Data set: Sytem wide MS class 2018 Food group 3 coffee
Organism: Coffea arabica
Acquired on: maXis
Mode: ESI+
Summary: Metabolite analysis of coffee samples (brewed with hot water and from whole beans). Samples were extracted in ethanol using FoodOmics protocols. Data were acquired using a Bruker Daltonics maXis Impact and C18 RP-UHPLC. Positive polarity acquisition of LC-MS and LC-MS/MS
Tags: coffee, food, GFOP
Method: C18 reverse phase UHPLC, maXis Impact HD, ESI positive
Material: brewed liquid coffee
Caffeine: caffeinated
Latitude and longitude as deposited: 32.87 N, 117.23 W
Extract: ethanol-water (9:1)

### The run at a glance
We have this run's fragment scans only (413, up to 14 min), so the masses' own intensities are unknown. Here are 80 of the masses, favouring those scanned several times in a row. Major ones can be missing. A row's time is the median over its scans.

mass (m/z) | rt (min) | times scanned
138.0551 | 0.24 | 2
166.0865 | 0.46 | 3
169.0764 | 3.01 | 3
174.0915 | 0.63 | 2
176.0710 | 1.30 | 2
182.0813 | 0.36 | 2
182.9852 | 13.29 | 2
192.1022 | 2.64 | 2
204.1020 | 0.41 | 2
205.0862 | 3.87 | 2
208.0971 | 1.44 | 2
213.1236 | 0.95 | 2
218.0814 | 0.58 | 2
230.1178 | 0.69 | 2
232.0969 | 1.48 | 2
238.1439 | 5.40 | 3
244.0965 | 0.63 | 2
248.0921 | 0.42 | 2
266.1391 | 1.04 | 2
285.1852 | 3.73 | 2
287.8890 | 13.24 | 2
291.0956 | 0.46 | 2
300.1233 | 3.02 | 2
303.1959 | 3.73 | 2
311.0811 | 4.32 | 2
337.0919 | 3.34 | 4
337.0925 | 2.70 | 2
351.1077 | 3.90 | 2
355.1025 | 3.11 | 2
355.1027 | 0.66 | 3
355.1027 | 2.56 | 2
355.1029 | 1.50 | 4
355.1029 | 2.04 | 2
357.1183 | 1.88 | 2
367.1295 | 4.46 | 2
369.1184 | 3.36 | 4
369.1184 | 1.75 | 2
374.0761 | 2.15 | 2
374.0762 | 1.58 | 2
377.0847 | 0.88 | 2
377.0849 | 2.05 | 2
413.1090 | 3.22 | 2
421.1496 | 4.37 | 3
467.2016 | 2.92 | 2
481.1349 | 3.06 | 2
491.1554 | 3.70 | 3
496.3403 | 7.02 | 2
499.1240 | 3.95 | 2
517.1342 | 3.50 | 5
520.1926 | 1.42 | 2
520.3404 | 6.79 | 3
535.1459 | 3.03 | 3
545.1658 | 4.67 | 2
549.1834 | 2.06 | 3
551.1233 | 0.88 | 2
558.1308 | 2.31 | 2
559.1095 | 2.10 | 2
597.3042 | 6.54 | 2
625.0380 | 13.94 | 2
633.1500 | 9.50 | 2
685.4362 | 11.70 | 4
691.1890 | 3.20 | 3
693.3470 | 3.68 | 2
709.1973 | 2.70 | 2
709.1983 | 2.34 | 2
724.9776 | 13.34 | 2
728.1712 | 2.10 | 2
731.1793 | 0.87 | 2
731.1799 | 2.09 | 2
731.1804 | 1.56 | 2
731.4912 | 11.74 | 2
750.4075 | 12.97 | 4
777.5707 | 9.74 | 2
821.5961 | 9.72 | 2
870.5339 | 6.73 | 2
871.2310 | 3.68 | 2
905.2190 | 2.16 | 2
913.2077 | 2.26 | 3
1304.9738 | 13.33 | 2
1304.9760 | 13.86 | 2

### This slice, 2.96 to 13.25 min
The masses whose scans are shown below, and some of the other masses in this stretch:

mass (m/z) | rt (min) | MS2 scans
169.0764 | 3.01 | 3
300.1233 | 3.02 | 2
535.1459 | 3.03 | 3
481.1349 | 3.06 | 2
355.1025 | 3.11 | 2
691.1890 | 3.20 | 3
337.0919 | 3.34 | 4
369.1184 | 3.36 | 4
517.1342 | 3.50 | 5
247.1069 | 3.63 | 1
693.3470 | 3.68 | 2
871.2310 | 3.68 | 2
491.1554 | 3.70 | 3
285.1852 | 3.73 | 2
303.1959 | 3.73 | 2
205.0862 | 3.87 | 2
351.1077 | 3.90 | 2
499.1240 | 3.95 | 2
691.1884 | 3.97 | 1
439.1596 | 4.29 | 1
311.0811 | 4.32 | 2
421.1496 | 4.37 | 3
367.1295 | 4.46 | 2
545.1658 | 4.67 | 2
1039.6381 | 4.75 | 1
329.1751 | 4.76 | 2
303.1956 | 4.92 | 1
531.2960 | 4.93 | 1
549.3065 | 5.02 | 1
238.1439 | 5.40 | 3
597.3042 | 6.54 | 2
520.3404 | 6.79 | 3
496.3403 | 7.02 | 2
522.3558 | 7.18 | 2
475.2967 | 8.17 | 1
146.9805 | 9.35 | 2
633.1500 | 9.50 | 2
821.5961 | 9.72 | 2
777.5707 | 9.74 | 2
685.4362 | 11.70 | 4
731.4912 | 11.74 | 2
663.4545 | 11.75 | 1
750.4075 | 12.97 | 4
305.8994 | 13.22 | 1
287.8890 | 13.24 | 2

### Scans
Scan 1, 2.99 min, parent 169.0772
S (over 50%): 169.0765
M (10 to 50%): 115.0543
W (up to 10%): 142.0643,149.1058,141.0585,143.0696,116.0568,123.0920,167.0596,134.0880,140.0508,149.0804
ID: Small ions: 115.0543 C9H7+. No formula scored well. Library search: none.

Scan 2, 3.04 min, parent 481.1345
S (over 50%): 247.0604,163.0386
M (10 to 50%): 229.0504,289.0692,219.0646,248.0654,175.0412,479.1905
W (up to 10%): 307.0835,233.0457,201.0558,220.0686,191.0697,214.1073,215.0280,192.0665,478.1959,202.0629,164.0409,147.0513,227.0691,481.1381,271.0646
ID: Best ion formula, uncertain: C22H25O12+. Another ion of the same compound would help confirm this. Confidence 0.65.
Peaks: 201.0558 C12H9O3+; 229.0504 C13H9O4+; 233.0457 C12H9O5+; 247.0604 C13H11O5+; 481.1381 C22H25O12+ precursor

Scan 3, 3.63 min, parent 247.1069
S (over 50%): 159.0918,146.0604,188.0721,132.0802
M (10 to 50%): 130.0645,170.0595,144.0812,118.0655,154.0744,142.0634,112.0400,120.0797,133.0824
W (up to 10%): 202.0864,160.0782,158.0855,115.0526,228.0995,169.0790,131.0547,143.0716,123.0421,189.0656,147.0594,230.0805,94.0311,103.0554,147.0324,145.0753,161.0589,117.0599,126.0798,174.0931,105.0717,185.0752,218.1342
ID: [M+H]+ of C13H14N2O3, probably N-Acetyltryptophan, CC(=O)NC(Cc1c[nH]c2ccccc12)C(=O)O. This scan alone may not settle the call. Confidence 0.75.
Structure candidates for C13H14N2O3 [M+H]+, most likely first: N-Acetyltryptophan, CC(=O)NC(Cc1c[nH]c2ccccc12)C(=O)O: 75%; something else: 25%
Peaks: 103.0554 C8H7+ (C5H8N2O3 lost); 112.0400 C5H6NO2+ (C8H9NO lost); 118.0655 C8H8N+ (*c1c[nH]c2ccccc12); 143.0716 C7H11O3+ (C6H4N2 lost); 144.0812 C10H10N+ (C3H5NO3 lost); 146.0604 C9H8NO+ (C4H7NO2 lost); 154.0744 C7H10N2O2+•; 159.0918 C10H11N2+ tryptophan immonium; 188.0721 C11H10NO2+ (*C(Cc1c[nH]c2ccccc12)C(=O)O); 189.0656 C10H9N2O2+ (C3H6O lost); 202.0864 C12H12NO2+ (CH3NO lost)

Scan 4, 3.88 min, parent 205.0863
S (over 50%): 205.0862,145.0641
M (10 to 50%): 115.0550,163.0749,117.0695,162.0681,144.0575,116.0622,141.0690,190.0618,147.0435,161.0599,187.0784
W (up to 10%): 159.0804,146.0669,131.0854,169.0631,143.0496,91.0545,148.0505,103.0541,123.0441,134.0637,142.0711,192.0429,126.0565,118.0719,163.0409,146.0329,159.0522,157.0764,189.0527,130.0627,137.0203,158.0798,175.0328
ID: Ion formula C12H13O3+; adduct and structure open. Confidence 1.00.
Peaks: 91.0545 C7H7+ (C5H6O3 lost); 103.0541 C8H7+ (C4H6O3 lost); 115.0550 C9H7+ (C3H6O3 lost); 116.0622 C9H8+•; 117.0695 C9H9+ (C3H4O3 lost); 123.0441 C7H7O2+ (C5H6O lost); 131.0854 C10H11+ (C2H2O3 lost); 143.0496 C10H7O+ (C2H6O2 lost); 144.0575 C10H8O+•; 159.0804 C11H11O+ (CH2O2 lost); 161.0599 C10H9O2+ (C2H4O lost); 162.0681 C10H10O2+•; 163.0749 C10H11O2+ (C2H2O lost); 205.0862 C12H13O3+ precursor

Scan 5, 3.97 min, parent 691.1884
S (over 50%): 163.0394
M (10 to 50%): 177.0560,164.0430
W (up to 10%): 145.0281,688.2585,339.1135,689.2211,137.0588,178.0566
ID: C32H35O17+; most likely C32H34O17 as [M+H]+. No structure assigned. Confidence 0.89.
Peaks: 145.0281 C9H5O2+; 177.0560 C10H9O3+

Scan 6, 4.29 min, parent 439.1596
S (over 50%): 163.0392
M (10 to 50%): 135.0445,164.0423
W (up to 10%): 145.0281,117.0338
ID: C21H27O10+; most likely C21H26O10 as [M+H]+. No structure assigned. Confidence 0.78.
Peaks: 135.0445 C8H7O2+; 145.0281 C9H5O2+

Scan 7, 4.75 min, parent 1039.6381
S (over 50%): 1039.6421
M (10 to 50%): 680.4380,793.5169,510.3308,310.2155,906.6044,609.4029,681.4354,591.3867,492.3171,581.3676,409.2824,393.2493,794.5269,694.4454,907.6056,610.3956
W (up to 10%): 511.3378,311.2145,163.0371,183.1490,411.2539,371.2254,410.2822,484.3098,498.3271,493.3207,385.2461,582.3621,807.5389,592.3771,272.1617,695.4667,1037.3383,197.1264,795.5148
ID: Best ion formula, uncertain: C49H87N10O14+. Confidence 0.65.
Peaks: 183.1490 C10H19N2O+; 272.1617 C12H22N3O4+; 410.2822 C25H36N3O2+; 411.2539 C26H35O4+; 1039.6421 C49H87N10O14+ precursor

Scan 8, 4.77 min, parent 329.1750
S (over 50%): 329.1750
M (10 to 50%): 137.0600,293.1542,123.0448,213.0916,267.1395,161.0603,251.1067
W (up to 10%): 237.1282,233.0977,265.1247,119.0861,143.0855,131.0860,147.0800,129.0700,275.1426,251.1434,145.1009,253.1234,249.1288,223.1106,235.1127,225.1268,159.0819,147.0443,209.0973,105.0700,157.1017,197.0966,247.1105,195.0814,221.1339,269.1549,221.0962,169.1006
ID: Ion formula C20H25O4+; adduct and structure open. Confidence 0.99.
Peaks: 105.0700 C8H9+; 119.0861 C9H11+; 123.0448 C7H7O2+; 129.0700 C10H9+; 131.0860 C10H11+ (C10H14O4 lost); 137.0600 C8H9O2+ (C12H16O2 lost); 143.0855 C11H11+ (C9H14O4 lost); 145.1009 C11H13+ (C9H12O4 lost); 147.0443 C9H7O2+ (C11H18O2 lost); 147.0800 C10H11O+ (C10H14O3 lost); 157.1017 C12H13+ (C8H12O4 lost); 159.0819 C11H11O+ (C9H14O3 lost); 161.0603 C10H9O2+ (C10H16O2 lost); 195.0814 C14H11O+ (C6H14O3 lost); 197.0966 C14H13O+ (C6H12O3 lost); 209.0973 C15H13O+ (C5H12O3 lost); 213.0916 C14H13O2+ (C6H12O2 lost); 221.1339 C17H17+ (C3H8O4 lost); 233.0977 C17H13O+; 235.1127 C17H15O+; 237.1282 C17H17O+ (C3H8O3 lost); 249.1288 C18H17O+; 251.1067 C17H15O2+; 251.1434 C18H19O+ (C2H6O3 lost); 253.1234 C17H17O2+ (C3H8O2 lost); 267.1395 C18H19O2+ (C2H6O2 lost); 269.1549 C18H21O2+ (C2H4O2 lost); 293.1542 C20H21O2+ (2 H2O lost); 329.1750 C20H25O4+ precursor

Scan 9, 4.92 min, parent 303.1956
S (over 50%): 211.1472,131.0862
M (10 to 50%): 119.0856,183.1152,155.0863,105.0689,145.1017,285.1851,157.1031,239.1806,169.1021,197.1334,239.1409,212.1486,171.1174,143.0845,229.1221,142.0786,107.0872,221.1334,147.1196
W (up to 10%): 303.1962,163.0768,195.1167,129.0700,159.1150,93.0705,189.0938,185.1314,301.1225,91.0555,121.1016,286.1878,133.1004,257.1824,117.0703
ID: Ion formula C19H27O3+; adduct and structure open. Confidence 1.00.
Peaks: 91.0555 C7H7+; 93.0705 C7H9+; 117.0703 C9H9+ (C10H18O3 lost); 119.0856 C9H11+ (C10H16O3 lost); 121.1016 C9H13+ (C10H14O3 lost); 129.0700 C10H9+ (C9H18O3 lost); 131.0862 C10H11+ (C9H16O3 lost); 142.0786 C11H10+•; 145.1017 C11H13+ (C8H14O3 lost); 155.0863 C12H11+ (C7H16O3 lost); 163.0768 C10H11O2+ (C9H16O lost); 169.1021 C13H13+ (C6H14O3 lost); 171.1174 C13H15+ (C6H12O3 lost); 197.1334 C15H17+ (C4H10O3 lost); 221.1334 C17H17+; 229.1221 C15H17O2+ (C4H10O lost); 239.1806 C18H23+ (CH2O2 + H2O lost); 285.1851 C19H25O2+ (H2O lost); 303.1962 C19H27O3+ precursor

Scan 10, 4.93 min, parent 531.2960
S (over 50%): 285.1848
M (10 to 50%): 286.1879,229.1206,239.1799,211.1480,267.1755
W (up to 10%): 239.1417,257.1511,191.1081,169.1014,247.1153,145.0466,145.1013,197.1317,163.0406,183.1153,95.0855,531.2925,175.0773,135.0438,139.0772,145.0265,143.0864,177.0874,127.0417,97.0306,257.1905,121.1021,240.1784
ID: Ion formula C30H43O8+; adduct and structure open. Confidence 0.95.
Peaks: 145.1013 C11H13+; 169.1014 C13H13+; 191.1081 C12H15O2+; 211.1480 C16H19+; 239.1799 C18H23+; 267.1755 C19H23O+; 285.1848 C19H25O2+; 531.2925 C30H43O8+ precursor

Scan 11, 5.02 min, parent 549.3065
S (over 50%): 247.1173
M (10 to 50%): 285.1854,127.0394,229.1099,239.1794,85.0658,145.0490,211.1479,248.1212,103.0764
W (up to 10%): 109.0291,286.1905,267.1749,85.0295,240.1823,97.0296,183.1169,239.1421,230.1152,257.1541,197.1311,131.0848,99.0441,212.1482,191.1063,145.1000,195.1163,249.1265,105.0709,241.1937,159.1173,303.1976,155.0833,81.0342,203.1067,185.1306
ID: Ion formula C30H45O9+; adduct and structure open.

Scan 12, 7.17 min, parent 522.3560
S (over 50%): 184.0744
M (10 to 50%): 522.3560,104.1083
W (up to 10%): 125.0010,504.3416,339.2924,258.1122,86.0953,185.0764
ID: [M+H]+ of LPC 18:1, C26H52NO7P (rule-based lipid annotation).
Peaks: 104.1083 C5H14NO+; 125.0010 C2H6O4P+; 184.0744 C5H15NO4P+; 522.3560 C26H53NO7P+ precursor

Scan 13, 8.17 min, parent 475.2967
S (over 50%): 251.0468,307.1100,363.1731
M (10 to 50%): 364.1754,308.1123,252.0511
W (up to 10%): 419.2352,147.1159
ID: C28H44O4P+; most likely C28H43O4P as [M+H]+. No structure assigned. Confidence 0.90. Likely class: Organic phosphoric acids and derivatives.
Peaks: 251.0468 C12H12O4P+; 307.1100 C16H20O4P+ (C12H24 lost); 363.1731 C20H28O4P+ (C8H16 lost); 419.2352 C24H36O4P+ (C4H8 lost)

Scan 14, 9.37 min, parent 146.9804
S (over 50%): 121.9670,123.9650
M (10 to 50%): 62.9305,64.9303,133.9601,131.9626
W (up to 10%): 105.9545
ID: Reads as inorganic or metal-containing ion. Confidence 0.80.

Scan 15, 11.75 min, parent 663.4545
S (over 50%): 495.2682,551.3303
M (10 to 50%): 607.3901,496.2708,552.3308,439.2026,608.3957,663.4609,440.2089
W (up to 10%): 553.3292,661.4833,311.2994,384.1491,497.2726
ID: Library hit: Tris(2,4-di-tert-butylphenyl)phosphate; C42H63O4P; [M+H]+; CC(C)(C)c1cc(C(C)(C)C)ccc1OP(=O)(Oc1ccc(C(C)(C)C)cc1C(C)(C)C)Oc1ccc(C(C)(C)C)cc1C(C)(C)C. Belongs to Organic acids and derivatives / Organic phosphoric acids and derivatives.
Peaks: 495.2682 C30H40O4P+ (C12H24 lost); 551.3303 C34H48O4P+ (C8H16 lost); 663.4609 C42H64O4P+ precursor

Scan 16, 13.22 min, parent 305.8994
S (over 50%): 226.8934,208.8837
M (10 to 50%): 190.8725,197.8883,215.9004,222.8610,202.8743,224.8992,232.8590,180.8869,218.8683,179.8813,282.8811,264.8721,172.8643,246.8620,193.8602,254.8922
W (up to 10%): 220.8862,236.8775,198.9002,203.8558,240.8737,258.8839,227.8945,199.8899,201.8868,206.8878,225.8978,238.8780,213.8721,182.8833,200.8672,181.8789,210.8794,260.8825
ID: Reads as inorganic or metal-containing ion. Confidence 0.80.

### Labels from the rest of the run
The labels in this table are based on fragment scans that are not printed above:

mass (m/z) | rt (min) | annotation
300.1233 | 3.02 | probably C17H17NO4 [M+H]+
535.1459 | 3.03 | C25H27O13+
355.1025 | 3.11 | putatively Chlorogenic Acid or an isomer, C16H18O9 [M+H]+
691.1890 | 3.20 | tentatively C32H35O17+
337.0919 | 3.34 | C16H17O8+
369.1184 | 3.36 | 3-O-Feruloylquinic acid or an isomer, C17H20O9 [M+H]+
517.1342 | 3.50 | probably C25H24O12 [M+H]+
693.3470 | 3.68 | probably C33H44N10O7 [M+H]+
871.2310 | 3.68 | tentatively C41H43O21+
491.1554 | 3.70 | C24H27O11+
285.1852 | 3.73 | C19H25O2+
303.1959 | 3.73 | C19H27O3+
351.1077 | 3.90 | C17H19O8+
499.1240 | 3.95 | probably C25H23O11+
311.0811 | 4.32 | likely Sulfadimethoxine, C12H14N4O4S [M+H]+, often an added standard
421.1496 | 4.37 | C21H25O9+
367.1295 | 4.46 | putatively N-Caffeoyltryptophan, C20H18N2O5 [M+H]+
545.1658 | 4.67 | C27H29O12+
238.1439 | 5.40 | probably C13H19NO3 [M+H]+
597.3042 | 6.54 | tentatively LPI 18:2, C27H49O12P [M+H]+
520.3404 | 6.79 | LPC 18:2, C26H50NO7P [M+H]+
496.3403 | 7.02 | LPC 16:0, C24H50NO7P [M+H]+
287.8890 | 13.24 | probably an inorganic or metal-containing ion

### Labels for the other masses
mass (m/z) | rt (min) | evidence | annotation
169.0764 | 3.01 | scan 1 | unknown
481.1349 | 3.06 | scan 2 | tentatively C22H25O12+
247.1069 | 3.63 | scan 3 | likely N-Acetyltryptophan, C13H14N2O3 [M+H]+
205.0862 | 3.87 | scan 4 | C12H13O3+
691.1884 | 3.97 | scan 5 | probably C32H34O17 [M+H]+
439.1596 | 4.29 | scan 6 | probably C21H26O10 [M+H]+
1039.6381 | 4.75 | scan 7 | tentatively C49H87N10O14+
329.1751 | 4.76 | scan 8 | C20H25O4+
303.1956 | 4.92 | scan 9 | C19H27O3+
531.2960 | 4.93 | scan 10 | C30H43O8+
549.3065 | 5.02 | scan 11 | probably C30H45O9+
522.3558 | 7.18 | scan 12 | LPC 18:1, C26H52NO7P [M+H]+
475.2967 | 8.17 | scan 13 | probably C28H43O4P [M+H]+
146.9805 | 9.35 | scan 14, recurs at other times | probably an inorganic or metal-containing ion (perhaps background, or a peak's tail)
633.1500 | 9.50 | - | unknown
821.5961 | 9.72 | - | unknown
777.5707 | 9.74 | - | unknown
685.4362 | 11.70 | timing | probably [M+Na]+ of the molecule that gives 663.4545 (putatively Tris(2,4-di-tert-butylphenyl)phosphate), usually a lab contaminant
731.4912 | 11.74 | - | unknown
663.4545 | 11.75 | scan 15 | putatively Tris(2,4-di-tert-butylphenyl)phosphate, C42H63O4P [M+H]+, usually a lab contaminant
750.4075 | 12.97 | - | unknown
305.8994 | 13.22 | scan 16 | probably an inorganic or metal-containing ion

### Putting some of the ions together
- At 11.75 min, 2 masses probably come from one molecule, putatively Tris(2,4-di-tert-butylphenyl)phosphate (C42H63O4P), usually a lab contaminant: 663.4545 [M+H]+ and 685.4362 [M+Na]+.